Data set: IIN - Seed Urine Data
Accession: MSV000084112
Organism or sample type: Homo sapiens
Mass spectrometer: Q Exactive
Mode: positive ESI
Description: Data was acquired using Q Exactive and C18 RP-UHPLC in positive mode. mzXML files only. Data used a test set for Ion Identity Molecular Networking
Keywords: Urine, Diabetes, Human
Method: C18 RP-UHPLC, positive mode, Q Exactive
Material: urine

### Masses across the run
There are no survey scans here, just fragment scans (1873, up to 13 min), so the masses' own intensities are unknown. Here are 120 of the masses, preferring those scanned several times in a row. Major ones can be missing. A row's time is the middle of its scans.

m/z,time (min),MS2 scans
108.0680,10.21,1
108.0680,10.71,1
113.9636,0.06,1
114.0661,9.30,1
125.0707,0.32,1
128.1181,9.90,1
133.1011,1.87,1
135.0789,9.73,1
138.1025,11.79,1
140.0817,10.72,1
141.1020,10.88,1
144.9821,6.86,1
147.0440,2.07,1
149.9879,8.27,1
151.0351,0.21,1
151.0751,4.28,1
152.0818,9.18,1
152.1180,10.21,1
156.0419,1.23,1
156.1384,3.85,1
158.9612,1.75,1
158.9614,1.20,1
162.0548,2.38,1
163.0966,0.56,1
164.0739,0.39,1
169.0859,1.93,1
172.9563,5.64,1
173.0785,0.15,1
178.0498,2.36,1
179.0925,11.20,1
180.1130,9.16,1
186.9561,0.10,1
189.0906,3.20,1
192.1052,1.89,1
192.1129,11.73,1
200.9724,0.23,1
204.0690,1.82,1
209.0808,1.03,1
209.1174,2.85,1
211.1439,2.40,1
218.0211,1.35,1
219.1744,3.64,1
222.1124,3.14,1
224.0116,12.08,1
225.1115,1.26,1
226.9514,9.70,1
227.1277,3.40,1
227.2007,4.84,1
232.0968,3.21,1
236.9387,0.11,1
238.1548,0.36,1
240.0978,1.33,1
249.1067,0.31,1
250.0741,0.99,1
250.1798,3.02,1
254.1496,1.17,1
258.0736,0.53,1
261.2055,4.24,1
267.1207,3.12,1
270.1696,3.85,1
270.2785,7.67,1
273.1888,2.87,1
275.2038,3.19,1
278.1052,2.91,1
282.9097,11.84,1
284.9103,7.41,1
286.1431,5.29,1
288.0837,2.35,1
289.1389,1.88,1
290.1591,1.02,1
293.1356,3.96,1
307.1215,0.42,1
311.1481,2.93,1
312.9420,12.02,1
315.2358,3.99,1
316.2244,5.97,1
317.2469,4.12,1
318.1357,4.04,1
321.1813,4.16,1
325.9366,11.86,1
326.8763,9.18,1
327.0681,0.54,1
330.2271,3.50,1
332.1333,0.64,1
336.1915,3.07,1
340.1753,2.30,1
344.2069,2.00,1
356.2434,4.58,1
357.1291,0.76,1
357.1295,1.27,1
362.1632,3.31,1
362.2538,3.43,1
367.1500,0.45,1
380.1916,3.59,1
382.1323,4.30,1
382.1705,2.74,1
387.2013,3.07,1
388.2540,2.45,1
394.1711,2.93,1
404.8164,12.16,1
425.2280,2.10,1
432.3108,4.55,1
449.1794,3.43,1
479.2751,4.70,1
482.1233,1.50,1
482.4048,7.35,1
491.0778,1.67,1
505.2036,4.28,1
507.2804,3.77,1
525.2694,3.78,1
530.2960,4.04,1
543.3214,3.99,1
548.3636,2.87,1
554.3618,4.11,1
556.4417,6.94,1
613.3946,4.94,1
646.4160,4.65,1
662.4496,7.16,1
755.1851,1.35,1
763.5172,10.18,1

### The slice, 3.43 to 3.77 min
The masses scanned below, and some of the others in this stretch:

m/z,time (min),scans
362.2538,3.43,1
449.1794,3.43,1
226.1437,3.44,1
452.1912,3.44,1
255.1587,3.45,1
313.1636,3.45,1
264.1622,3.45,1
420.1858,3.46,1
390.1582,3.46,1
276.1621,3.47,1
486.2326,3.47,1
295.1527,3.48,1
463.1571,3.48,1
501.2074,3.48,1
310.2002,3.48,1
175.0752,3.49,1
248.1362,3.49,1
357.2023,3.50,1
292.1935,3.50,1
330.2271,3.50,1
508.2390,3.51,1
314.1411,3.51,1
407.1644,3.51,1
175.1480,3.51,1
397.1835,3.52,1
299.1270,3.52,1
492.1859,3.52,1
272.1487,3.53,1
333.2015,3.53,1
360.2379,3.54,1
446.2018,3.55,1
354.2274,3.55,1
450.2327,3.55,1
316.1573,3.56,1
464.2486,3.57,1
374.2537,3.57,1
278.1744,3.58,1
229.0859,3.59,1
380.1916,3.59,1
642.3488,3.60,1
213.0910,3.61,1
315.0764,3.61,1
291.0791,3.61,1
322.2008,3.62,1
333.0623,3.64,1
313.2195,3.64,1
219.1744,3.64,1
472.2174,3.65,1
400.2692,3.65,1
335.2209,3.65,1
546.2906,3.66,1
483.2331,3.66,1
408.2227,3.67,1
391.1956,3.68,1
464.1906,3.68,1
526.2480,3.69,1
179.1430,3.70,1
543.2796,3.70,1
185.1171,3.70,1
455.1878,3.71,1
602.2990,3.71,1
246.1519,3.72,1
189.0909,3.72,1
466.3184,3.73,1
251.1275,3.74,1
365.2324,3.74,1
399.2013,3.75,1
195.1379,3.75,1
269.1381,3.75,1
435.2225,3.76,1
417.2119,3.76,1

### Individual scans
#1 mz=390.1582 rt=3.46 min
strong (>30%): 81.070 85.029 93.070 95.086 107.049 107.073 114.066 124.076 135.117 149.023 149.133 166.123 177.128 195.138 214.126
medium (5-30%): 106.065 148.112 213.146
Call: Precursor loses C6H8O6 to 214.126. Small ions: 166.123 C10H16NO+, 149.133 C11H17+, 148.112 C10H14N+, 135.117 C10H15+, 124.076 C7H10NO+, 114.066 C4H8N3O+, 107.049 C7H7O+, 106.065 C7H8N+, 95.086 C7H11+, 93.070 C7H9+, 85.029 C4H5O2+, 81.070 C6H9+.

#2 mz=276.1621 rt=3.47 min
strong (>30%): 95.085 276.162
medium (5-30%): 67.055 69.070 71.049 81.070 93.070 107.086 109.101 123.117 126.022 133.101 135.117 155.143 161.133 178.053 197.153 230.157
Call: The ion is best explained as C13H26NO3S+.
Peak assignments:
67.055 = C5H7+
69.070 = C5H9+
71.049 = C4H7O+
81.070 = C6H9+
93.070 = C7H9+
95.085 = C7H11+
107.086 = C8H11+
109.101 = C8H13+
123.117 = C9H15+
126.022 = C2H8NO3S+
133.101 = C10H13+
135.117 = C10H15+
155.143 = C10H19O+
161.133 = C12H17+
178.053 = C6H12NO3S+
197.153 = C12H21O2+
230.157 = C12H24NOS+
276.162 = C13H26NO3S+ (precursor)

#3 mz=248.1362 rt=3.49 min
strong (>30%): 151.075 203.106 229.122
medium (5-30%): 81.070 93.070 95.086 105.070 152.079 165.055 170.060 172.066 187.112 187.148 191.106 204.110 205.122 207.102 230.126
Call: Ion formula probably C15H19O3+. The selected precursor is its M+1 isotope peak. (p = 0.66)

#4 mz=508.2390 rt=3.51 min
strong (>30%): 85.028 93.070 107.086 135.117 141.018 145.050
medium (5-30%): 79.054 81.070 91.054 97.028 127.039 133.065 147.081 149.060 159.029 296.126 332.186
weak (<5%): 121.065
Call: C22H38NO12+; most likely C22H34O12 as [M+NH4]+. No structure assigned. (p = 0.92).
Peak assignments:
79.054 = C6H7+
81.070 = C6H9+
85.028 = C4H5O2+
91.054 = C7H7+
93.070 = C7H9+
97.028 = C5H5O2+
107.086 = C8H11+
121.065 = C8H9O+
127.039 = C6H7O3+
133.065 = C9H9O+
135.117 = C10H15+
141.018 = C6H5O4+
145.050 = C6H9O4+
147.081 = C10H11O+
149.060 = C9H9O2+
159.029 = C6H7O5+
332.186 = C19H26NO4+

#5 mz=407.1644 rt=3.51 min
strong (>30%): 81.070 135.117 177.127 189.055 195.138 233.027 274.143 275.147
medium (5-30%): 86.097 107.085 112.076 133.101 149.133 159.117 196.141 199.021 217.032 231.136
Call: Ion formula probably C20H27N2O5S+. This scan alone may not settle the call. (p = 0.71).
Peak assignments:
81.070 = C6H9+
86.097 = C5H12N+
107.085 = C8H11+
112.076 = C6H10NO+
133.101 = C10H13+
135.117 = C10H15+
149.133 = C11H17+
159.117 = C12H15+
177.127 = C12H17O+
189.055 = C11H9O3+
195.138 = C12H19O2+
199.021 = C12H7OS+
217.032 = C12H9O2S+
233.027 = C12H9O3S+
274.143 = C16H20NO3+

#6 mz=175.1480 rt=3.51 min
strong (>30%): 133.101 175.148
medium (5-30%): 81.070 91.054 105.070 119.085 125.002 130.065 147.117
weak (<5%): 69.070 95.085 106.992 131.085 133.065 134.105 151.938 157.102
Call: Composition C13H19+; not identified further. (p = 0.98).
Peak assignments:
81.070 = C6H9+
91.054 = C7H7+
95.085 = C7H11+
105.070 = C8H9+
119.085 = C9H11+
131.085 = C10H11+
133.101 = C10H13+
147.117 = C11H15+
175.148 = C13H19+ (precursor)

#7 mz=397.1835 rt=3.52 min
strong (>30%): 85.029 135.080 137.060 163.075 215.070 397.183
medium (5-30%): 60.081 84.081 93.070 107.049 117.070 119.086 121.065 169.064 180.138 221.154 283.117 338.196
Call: Small ions: 135.080 C9H11O+, 121.065 C8H9O+, 119.086 C9H11+, 117.070 C9H9+, 107.049 C7H7O+, 93.070 C7H9+, 85.029 C4H5O2+, 84.081 C5H10N+, 60.081 C3H10N+. Commonly read as 85.029 (the acylcarnitine marker), 84.081 (lysine or pipecolate immonium), though other structures fit.

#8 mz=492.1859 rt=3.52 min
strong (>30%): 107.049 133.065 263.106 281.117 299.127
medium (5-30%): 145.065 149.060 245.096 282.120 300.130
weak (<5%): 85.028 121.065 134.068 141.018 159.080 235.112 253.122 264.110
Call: Tentatively Enterolactone 3''-glucuronide, O=C1OCC(Cc2cccc(OC3OC(C(=O)O)C(O)C(O)C3O)c2)C1Cc1cccc(O)c1 or a related isomer (C24H26O10, [M+NH4]+). (p = 0.52). Likely class: Lignan glycosides.
Ranked candidates for C24H26O10 [M+NH4]+:
Enterolactone 3''-glucuronide, O=C1OCC(Cc2cccc(OC3OC(C(=O)O)C(O)C(O)C3O)c2)C1Cc1cccc(O)c1: 0.26
Enterolactone 3'-glucuronide, O=C1OCC(Cc2cccc(O)c2)C1Cc1cccc(OC2OC(C(=O)O)C(O)C(O)C2O)c1: 0.24
other: 0.50
Peak assignments:
107.049 = C7H7O+
133.065 = C9H9O+
145.065 = C10H9O+
149.060 = C9H9O2+
245.096 = C18H13O+
263.106 = C18H15O2+
281.117 = C18H17O3+
299.127 = C18H19O4+

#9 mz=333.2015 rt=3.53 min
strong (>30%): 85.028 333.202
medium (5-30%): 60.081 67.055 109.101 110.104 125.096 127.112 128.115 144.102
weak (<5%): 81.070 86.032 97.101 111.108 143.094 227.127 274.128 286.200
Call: Ion formula probably C15H29N2O6+. (p = 0.67).
Peak assignments:
60.081 = C3H10N+
67.055 = C5H7+
85.028 = C4H5O2+
109.101 = C8H13+
125.096 = C8H13O+
127.112 = C8H15O+
144.102 = C7H14NO2+
227.127 = C12H19O4+
333.202 = C15H29N2O6+ (precursor)

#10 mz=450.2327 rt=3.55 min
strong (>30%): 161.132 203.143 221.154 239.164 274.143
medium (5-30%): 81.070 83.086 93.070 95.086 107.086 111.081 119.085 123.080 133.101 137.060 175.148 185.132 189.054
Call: Ion formula probably C20H36NO10+. This scan alone may not settle the call. (p = 0.68).
Peak assignments:
81.070 = C6H9+
83.086 = C6H11+
93.070 = C7H9+
95.086 = C7H11+
107.086 = C8H11+
111.081 = C7H11O+
119.085 = C9H11+
123.080 = C8H11O+
133.101 = C10H13+
137.060 = C8H9O2+
161.132 = C12H17+
175.148 = C13H19+
185.132 = C14H17+
189.054 = C11H9O3+
203.143 = C14H19O+
221.154 = C14H21O2+
239.164 = C14H23O3+

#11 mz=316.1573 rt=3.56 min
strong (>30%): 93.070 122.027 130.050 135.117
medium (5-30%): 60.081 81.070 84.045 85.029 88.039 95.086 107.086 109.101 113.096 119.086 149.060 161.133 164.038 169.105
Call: Ion formula probably C15H26NO4S+. The call may need more than this one scan. (p = 0.60).
Peak assignments:
60.081 = C3H10N+
81.070 = C6H9+
84.045 = C4H6NO+
85.029 = C4H5O2+
88.039 = C3H6NO2+
93.070 = C7H9+
95.086 = C7H11+
107.086 = C8H11+
109.101 = C8H13+
113.096 = C7H13O+
119.086 = C9H11+
122.027 = C3H8NO2S+
130.050 = C5H8NO3+
135.117 = C10H15+
149.060 = C9H9O2+
161.133 = C12H17+
164.038 = C5H10NO3S+
169.105 = C10H17S+

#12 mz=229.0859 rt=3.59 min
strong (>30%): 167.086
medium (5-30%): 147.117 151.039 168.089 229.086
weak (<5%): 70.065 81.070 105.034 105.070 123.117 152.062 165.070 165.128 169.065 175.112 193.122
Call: C14H13O3+; most likely C14H12O3 as [M+H]+. No structure assigned. (p = 0.87). Likely class: Benzene and substituted derivatives.
Ranked candidates for C14H12O3 [M+H]+:
Benzilic acid, O=C(O)C(O)(c1ccccc1)c1ccccc1: 0.10
2-(4-phenylphenyl)ethaneperoxoic acid, O=C(Cc1ccc(-c2ccccc2)cc1)OO: 0.04
(2-phenylphenyl)methyl hydrogen carbonate, O=C(O)OCc1ccccc1-c1ccccc1: 0.03
other: 0.83
Peak assignments:
151.039 = C8H7O3+
167.086 = C13H11+
229.086 = C14H13O3+ (precursor)

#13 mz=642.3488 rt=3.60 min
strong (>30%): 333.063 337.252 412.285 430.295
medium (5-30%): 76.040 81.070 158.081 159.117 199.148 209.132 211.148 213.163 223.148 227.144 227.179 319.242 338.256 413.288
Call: Tentatively CC(CCC(=O)NCC(=O)O)C1CCC2C3C(O)CC4CC(OC5OC(C(=O)O)C(O)C(O)C5O)CCC4(C)C3CC(O)C12C or a related isomer (C32H51NO12, [M+H]+). (p = 0.52). Likely class: Steroids and steroid derivatives.
Ranked candidates for C32H51NO12 [M+H]+:
CC(CCC(=O)NCC(=O)O)C1CCC2C3C(O)CC4CC(OC5OC(C(=O)O)C(O)C(O)C5O)CCC4(C)C3CC(O)C12C: 0.19
CC(CCC(=O)NCC(=O)O)C1CCC2C3CCC4CC(OC5OC(C(=O)O)C(O)C(O)C5O)CC(O)C4(C)C3CC(O)C12C: 0.04
CC(CCC(=O)NCC(=O)O)C1CCC2C3C(O)CC4CC(O)CCC4(C)C3CC(OC3OC(C(=O)O)C(O)C(O)C3O)C12C (in silico): 0.03
other: 0.74
Peak assignments:
76.040 = C2H6NO2+
81.070 = C6H9+
158.081 = C7H12NO3+
159.117 = C12H15+
199.148 = C15H19+
209.132 = C16H17+
211.148 = C16H19+
213.163 = C16H21+
223.148 = C17H19+
227.144 = C16H19O+
227.179 = C17H23+
319.242 = C24H31+
333.063 = C19H11NO5+•
337.252 = C24H33O+
412.285 = C26H38NO3+
430.295 = C26H40NO4+

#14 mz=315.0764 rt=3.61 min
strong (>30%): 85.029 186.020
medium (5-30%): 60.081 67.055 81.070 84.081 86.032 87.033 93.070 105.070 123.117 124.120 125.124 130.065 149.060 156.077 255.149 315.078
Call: Small ions: 156.077 C6H10N3O2+, 130.065 C9H8N+, 105.070 C8H9+, 93.070 C7H9+, 85.029 C4H5O2+, 84.081 C5H10N+, 81.070 C6H9+, 67.055 C5H7+, 60.081 C3H10N+. Commonly read as 130.065 (indole methylene), 85.029 (the acylcarnitine marker), though other structures fit.

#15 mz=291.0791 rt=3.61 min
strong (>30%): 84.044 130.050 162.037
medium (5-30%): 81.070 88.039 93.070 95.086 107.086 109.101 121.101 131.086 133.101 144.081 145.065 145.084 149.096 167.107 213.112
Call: C14H15N2O3S+; most likely C14H14N2O3S as [M+H]+. No structure assigned. (p = 0.79). Likely class: Carboxylic acids and derivatives.
Ranked candidates for C14H14N2O3S [M+H]+:
2-acetamido-3-quinolin-4-ylsulfanylpropanoic acid, CC(=O)NC(CSc1ccnc2ccccc12)C(=O)O: 0.11
2-acetamido-3-quinolin-2-ylsulfanylpropanoic acid, CC(=O)NC(CSc1ccc2ccccc2n1)C(=O)O: 0.11
other: 0.78
Peak assignments:
81.070 = C6H9+
84.044 = C4H6NO+
88.039 = C3H6NO2+
93.070 = C7H9+
95.086 = C7H11+
107.086 = C8H11+
130.050 = C5H8NO3+
131.086 = C10H11+
133.101 = C10H13+
144.081 = C10H10N+
145.065 = C10H9O+
149.096 = C10H13O+
162.037 = C9H8NS+

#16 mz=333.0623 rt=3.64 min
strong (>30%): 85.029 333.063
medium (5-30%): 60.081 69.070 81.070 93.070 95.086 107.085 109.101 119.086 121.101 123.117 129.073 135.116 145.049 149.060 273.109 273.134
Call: Tentatively Sulfadimethoxine, COc1cc(NS(=O)(=O)c2ccc(N)cc2)nc(OC)n1 (C12H14N4O4S, [M+Na]+). (p = 0.53). Likely class: Benzene and substituted derivatives. This ion alone may not settle the call.
Peak assignments:
60.081 = C3H10N+
69.070 = C5H9+
81.070 = C6H9+
85.029 = C4H5O2+
93.070 = C7H9+
95.086 = C7H11+
107.085 = C8H11+
109.101 = C8H13+
119.086 = C9H11+
121.101 = C9H13+
149.060 = C9H9O2+
333.063 = C12H14N4NaO4S+ (precursor)

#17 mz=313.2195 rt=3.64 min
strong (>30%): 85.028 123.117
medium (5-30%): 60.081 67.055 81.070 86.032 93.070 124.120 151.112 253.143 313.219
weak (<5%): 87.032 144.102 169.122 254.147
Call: A weak lead: CAR 10:2, C17H29NO4, [M+H]+. The selected precursor is its M+1 isotope peak. (p = 0.52)

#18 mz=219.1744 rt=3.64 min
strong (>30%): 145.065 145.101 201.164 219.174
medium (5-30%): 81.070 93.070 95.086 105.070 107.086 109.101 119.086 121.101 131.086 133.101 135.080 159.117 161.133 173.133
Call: Composition C15H23O+; not identified further. (p = 1.00).
Peak assignments:
81.070 = C6H9+
93.070 = C7H9+
95.086 = C7H11+
105.070 = C8H9+
107.086 = C8H11+
109.101 = C8H13+
119.086 = C9H11+
121.101 = C9H13+
131.086 = C10H11+
133.101 = C10H13+
135.080 = C9H11O+
145.101 = C11H13+
159.117 = C12H15+
161.133 = C12H17+
173.133 = C13H17+
201.164 = C15H21+
219.174 = C15H23O+ (precursor)

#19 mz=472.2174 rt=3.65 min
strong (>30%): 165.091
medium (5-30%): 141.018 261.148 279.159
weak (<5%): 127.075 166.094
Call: [M+NH4]+ of C22H30O10; probably alpha-CEHC glucuronide, Cc1c(C)c2c(c(C)c1OC1OC(C(=O)O)C(O)C(O)C1O)CCC(C)(CCC(=O)O)O2 or a near isomer. (p = 0.86). Likely class: Organooxygen compounds.
Ranked candidates for C22H30O10 [M+NH4]+:
alpha-CEHC glucuronide, Cc1c(C)c2c(c(C)c1OC1OC(C(=O)O)C(O)C(O)C1O)CCC(C)(CCC(=O)O)O2: 0.36
other: 0.64
Peak assignments:
141.018 = C6H5O4+
165.091 = C10H13O2+
261.148 = C16H21O3+
279.159 = C16H23O4+

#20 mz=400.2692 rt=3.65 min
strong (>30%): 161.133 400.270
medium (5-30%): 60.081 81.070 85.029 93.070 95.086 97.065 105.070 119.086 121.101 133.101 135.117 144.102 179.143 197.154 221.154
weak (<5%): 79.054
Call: A weak lead: CAR 14:2;O2, C21H37NO6, [M+H]+. (p = 0.59).
Peak assignments:
60.081 = C3H10N+
79.054 = C6H7+
81.070 = C6H9+
85.029 = C4H5O2+
93.070 = C7H9+
95.086 = C7H11+
97.065 = C6H9O+
105.070 = C8H9+
119.086 = C9H11+
121.101 = C9H13+
133.101 = C10H13+
135.117 = C10H15+
144.102 = C7H14NO2+
161.133 = C12H17+
179.143 = C12H19O+
197.154 = C12H21O2+
221.154 = C14H21O2+
400.270 = C21H38NO6+ (precursor)

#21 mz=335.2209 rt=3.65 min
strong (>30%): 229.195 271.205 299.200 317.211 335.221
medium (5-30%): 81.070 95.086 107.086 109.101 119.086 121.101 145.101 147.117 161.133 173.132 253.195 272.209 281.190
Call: Composition C20H31O4+; not identified further. (p = 1.00).
Peak assignments:
81.070 = C6H9+
95.086 = C7H11+
107.086 = C8H11+
109.101 = C8H13+
119.086 = C9H11+
121.101 = C9H13+
145.101 = C11H13+
147.117 = C11H15+
161.133 = C12H17+
173.132 = C13H17+
229.195 = C17H25+
253.195 = C19H25+
271.205 = C19H27O+
281.190 = C20H25O+
299.200 = C20H27O2+
317.211 = C20H29O3+
335.221 = C20H31O4+ (precursor)

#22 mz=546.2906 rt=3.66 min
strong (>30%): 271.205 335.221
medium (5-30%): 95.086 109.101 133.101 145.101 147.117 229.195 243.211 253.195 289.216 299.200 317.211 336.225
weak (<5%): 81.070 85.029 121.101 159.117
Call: C26H44NO11+; most likely C26H40O11 as [M+NH4]+. No structure assigned. (p = 0.99).
Peak assignments:
81.070 = C6H9+
85.029 = C4H5O2+
95.086 = C7H11+
109.101 = C8H13+
121.101 = C9H13+
133.101 = C10H13+
145.101 = C11H13+
147.117 = C11H15+
159.117 = C12H15+
229.195 = C17H25+
243.211 = C18H27+
253.195 = C19H25+
271.205 = C19H27O+
289.216 = C19H29O2+
299.200 = C20H27O2+
317.211 = C20H29O3+
335.221 = C20H31O4+

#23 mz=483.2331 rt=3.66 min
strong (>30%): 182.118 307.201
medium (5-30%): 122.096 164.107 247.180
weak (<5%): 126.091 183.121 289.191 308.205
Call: Candidate ion formulas, none certain: C23H35N2O9+ 0.59. Under C23H35N2O9+: fragments: 307.201 C17H27N2O3+, 289.191 C17H25N2O2+, 247.180 C15H23N2O+, 182.118 C10H16NO2+, 164.107 C10H14NO+, 126.091 C7H12NO+, 122.096 C8H12N+. Precursor loses C6H8O6 to 307.201.

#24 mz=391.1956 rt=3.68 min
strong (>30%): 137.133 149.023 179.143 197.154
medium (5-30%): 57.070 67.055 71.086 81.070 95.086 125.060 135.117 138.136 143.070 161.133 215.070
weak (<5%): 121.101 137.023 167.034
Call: C18H31O9+; most likely C18H30O9 as [M+H]+. No structure assigned. (p = 0.97).
Peak assignments:
57.070 = C4H9+
67.055 = C5H7+
71.086 = C5H11+
81.070 = C6H9+
95.086 = C7H11+
125.060 = C7H9O2+
135.117 = C10H15+
137.023 = C7H5O3+
137.133 = C10H17+
143.070 = C7H11O3+
149.023 = C8H5O3+
161.133 = C12H17+
167.034 = C8H7O4+
179.143 = C12H19O+
197.154 = C12H21O2+
215.070 = C13H11O3+

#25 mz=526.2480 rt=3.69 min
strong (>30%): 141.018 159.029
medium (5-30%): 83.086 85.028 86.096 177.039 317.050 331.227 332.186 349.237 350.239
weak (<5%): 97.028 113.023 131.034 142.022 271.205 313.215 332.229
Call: C22H40NO13+; most likely C22H36O13 as [M+NH4]+. No structure assigned. (p = 0.93).
Peak assignments:
83.086 = C6H11+
85.028 = C4H5O2+
113.023 = C5H5O3+
141.018 = C6H5O4+
159.029 = C6H7O5+
177.039 = C6H9O6+
271.205 = C19H27O+
331.227 = C21H31O3+
332.186 = C19H26NO4+
349.237 = C21H33O4+

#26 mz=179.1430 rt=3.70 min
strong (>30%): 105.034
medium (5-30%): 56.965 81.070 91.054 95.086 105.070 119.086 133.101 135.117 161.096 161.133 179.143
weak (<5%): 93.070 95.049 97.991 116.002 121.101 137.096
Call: Composition C12H19O+; not identified further. Some main peaks are unassigned, so the spectrum may be mixed.

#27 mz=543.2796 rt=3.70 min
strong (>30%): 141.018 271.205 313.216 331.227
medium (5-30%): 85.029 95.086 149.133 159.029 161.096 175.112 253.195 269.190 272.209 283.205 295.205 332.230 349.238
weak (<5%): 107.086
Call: C27H43O11+; most likely C27H42O11 as [M+H]+. No structure assigned. (p = 0.91). Likely class: Steroids and steroid derivatives.
Ranked candidates for C27H42O11 [M+H]+:
CC12CCC(OC3OC(C(=O)O)C(O)C(O)C3O)CC1CCC1C2C(=O)CC2(C)C1CCC2(O)C(O)CO: 0.23
Cortolone-3-glucuronide, CC12CC(OC3OC(C(=O)O)C(O)C(O)C3O)CCC1CCC1C2C(=O)CC2(C)C1CCC2(O)C(O)CO: 0.13
CC12CCC(O)CC1CCC1C2C(O)CC2(C)C1CCC2(O)C(=O)COC1OC(C(=O)O)C(O)C(O)C1O: 0.05
other: 0.59
Peak assignments:
85.029 = C4H5O2+
95.086 = C7H11+
107.086 = C8H11+
141.018 = C6H5O4+
149.133 = C11H17+
159.029 = C6H7O5+
161.096 = C11H13O+
175.112 = C12H15O+
253.195 = C19H25+
269.190 = C19H25O+
271.205 = C19H27O+
283.205 = C20H27O+
295.205 = C21H27O+
313.216 = C21H29O2+
331.227 = C21H31O3+
349.238 = C21H33O4+

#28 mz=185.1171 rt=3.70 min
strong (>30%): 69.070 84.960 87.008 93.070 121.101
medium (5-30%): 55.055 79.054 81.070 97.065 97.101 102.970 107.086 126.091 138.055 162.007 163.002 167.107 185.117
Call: Composition C10H17O3+; not identified further. (p = 0.98).
Ranked candidates for C10H16O3 [M+H]+:
CC12CCC(=O)OC1CCCCO2: 0.14
1,6,6-trimethyl-2,7-dioxabicyclo[3.2.2]nonan-3-one, CC12CCC(CC(=O)O1)C(C)(C)O2: 0.09
7,8a-dimethyl-3,3a,4,5,6,7-hexahydrofuro[2,3-b]oxepin-2-one, CC1CCCC2CC(=O)OC2(C)O1: 0.07
other: 0.70
Peak assignments:
55.055 = C4H7+
69.070 = C5H9+
79.054 = C6H7+
81.070 = C6H9+
87.008 = C3H3O3+
93.070 = C7H9+
97.065 = C6H9O+
97.101 = C7H13+
107.086 = C8H11+
121.101 = C9H13+
167.107 = C10H15O2+
185.117 = C10H17O3+ (precursor)

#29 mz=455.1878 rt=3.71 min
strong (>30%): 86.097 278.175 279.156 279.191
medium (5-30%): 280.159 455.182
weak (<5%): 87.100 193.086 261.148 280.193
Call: Precursor loses C6H8O6 to 279.156. Small ions: 86.097 C5H12N+. Commonly read as 86.097 (leucine or isoleucine immonium), though other structures fit.

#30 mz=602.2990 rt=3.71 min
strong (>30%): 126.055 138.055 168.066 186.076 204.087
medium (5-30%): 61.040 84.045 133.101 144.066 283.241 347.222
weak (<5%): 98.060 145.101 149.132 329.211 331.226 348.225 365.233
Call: Ion formula probably C29H48NO10S+. (p = 0.61).
Peak assignments:
84.045 = C4H6NO+
98.060 = C5H8NO+
126.055 = C6H8NO2+
133.101 = C10H13+
138.055 = C7H8NO2+
144.066 = C6H10NO3+
168.066 = C8H10NO3+
186.076 = C8H12NO4+
204.087 = C8H14NO5+
283.241 = C21H31+
329.211 = C21H29O3+
347.222 = C21H31O4+

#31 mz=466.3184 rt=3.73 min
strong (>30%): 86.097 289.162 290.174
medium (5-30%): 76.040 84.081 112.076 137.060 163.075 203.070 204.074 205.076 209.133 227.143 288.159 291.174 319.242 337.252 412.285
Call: Small ions: 137.060 C8H9O2+, 112.076 C6H10NO+, 86.097 C5H12N+, 84.081 C5H10N+, 76.040 C2H6NO2+. Commonly read as 86.097 (leucine or isoleucine immonium), though other structures fit.

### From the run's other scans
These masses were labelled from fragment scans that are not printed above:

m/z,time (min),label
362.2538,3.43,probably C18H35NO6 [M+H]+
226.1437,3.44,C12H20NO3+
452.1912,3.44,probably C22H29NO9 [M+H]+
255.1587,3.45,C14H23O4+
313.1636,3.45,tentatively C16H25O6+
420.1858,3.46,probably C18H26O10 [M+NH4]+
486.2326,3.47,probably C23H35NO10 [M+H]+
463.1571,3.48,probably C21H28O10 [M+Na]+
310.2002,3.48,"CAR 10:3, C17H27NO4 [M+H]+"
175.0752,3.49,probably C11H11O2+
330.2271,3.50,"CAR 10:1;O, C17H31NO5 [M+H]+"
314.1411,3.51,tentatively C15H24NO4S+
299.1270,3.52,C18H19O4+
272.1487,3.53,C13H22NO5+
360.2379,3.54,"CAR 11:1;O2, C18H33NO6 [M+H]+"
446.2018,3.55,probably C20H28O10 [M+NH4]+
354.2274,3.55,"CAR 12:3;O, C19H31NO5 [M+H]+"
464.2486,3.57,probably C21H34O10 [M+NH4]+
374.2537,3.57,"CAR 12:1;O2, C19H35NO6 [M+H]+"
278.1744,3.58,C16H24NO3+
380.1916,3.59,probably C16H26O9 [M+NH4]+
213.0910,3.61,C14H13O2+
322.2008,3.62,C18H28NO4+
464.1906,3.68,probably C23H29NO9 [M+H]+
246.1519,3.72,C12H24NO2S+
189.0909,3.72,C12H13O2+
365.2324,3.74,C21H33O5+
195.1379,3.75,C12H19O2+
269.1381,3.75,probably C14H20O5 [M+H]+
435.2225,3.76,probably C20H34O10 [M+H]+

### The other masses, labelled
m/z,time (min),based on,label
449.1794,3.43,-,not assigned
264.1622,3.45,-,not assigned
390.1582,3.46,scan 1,not assigned
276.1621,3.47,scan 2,C13H26NO3S+
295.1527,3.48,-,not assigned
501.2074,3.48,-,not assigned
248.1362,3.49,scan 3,perhaps an isotope peak of C15H19O3+
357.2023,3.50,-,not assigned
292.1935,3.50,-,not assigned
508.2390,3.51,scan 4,probably C22H34O12 [M+NH4]+
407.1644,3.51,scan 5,tentatively C20H27N2O5S+
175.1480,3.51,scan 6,C13H19+
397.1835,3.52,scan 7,not assigned
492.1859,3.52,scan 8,"tentatively Enterolactone 3''-glucuronide or an isomer, C24H26O10 [M+NH4]+"
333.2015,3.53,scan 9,tentatively C15H29N2O6+
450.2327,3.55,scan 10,tentatively C20H36NO10+
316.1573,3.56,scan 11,tentatively C15H26NO4S+
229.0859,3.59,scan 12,probably C14H12O3 [M+H]+
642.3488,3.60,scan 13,"tentatively CC(CCC(=O)NCC(=O)O)C1CCC2C3C(O)CC4CC(OC5OC(C(=O)O)C(O)C(O)C5O)CCC4(C)C3CC(O)C12C or an isomer, C32H51NO12 [M+H]+"
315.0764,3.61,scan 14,not assigned
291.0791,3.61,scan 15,probably C14H14N2O3S [M+H]+
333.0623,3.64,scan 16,"tentatively Sulfadimethoxine, C12H14N4O4S [M+Na]+, often an added standard"
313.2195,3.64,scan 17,perhaps an isotope peak of C17H30NO4+
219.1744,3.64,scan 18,C15H23O+
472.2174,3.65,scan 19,"likely alpha-CEHC glucuronide or an isomer, C22H30O10 [M+NH4]+"
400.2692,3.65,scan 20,"tentatively CAR 14:2;O2, C21H37NO6 [M+H]+"
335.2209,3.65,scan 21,C20H31O4+
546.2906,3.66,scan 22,probably C26H40O11 [M+NH4]+
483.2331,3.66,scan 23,not assigned
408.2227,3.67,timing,probably [M+NH4]+ of the molecule that gives 391.1956 (C18H30O9)
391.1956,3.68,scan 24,probably C18H30O9 [M+H]+
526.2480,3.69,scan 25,probably C22H36O13 [M+NH4]+
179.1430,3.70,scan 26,probably C12H19O+ (the spectrum may be mixed)
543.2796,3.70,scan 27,probably C27H42O11 [M+H]+
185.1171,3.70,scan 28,C10H17O3+
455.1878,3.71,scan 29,not assigned
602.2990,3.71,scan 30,tentatively C29H48NO10S+
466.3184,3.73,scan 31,not assigned
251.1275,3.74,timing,probably [M+H-H2O]+ of the molecule that gives 269.1381 (C14H20O5)
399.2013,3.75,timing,probably [M+H-2H2O]+ of the molecule that gives 435.2225 (C20H34O10)
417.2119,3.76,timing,probably [M+H-H2O]+ of the molecule that gives 435.2225 (C20H34O10)

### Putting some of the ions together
- At 3.68 min, 2 masses probably come from one molecule, C18H30O9: 391.1956 [M+H]+ and 408.2227 [M+NH4]+.
- At 3.75 min, 2 masses probably come from one molecule, C14H20O5: 269.1381 [M+H]+ and 251.1275 [M+H-H2O]+.
- At 3.76 min, 3 masses probably come from one molecule, C20H34O10: 435.2225 [M+H]+, 417.2119 [M+H-H2O]+ and 399.2013 [M+H-2H2O]+.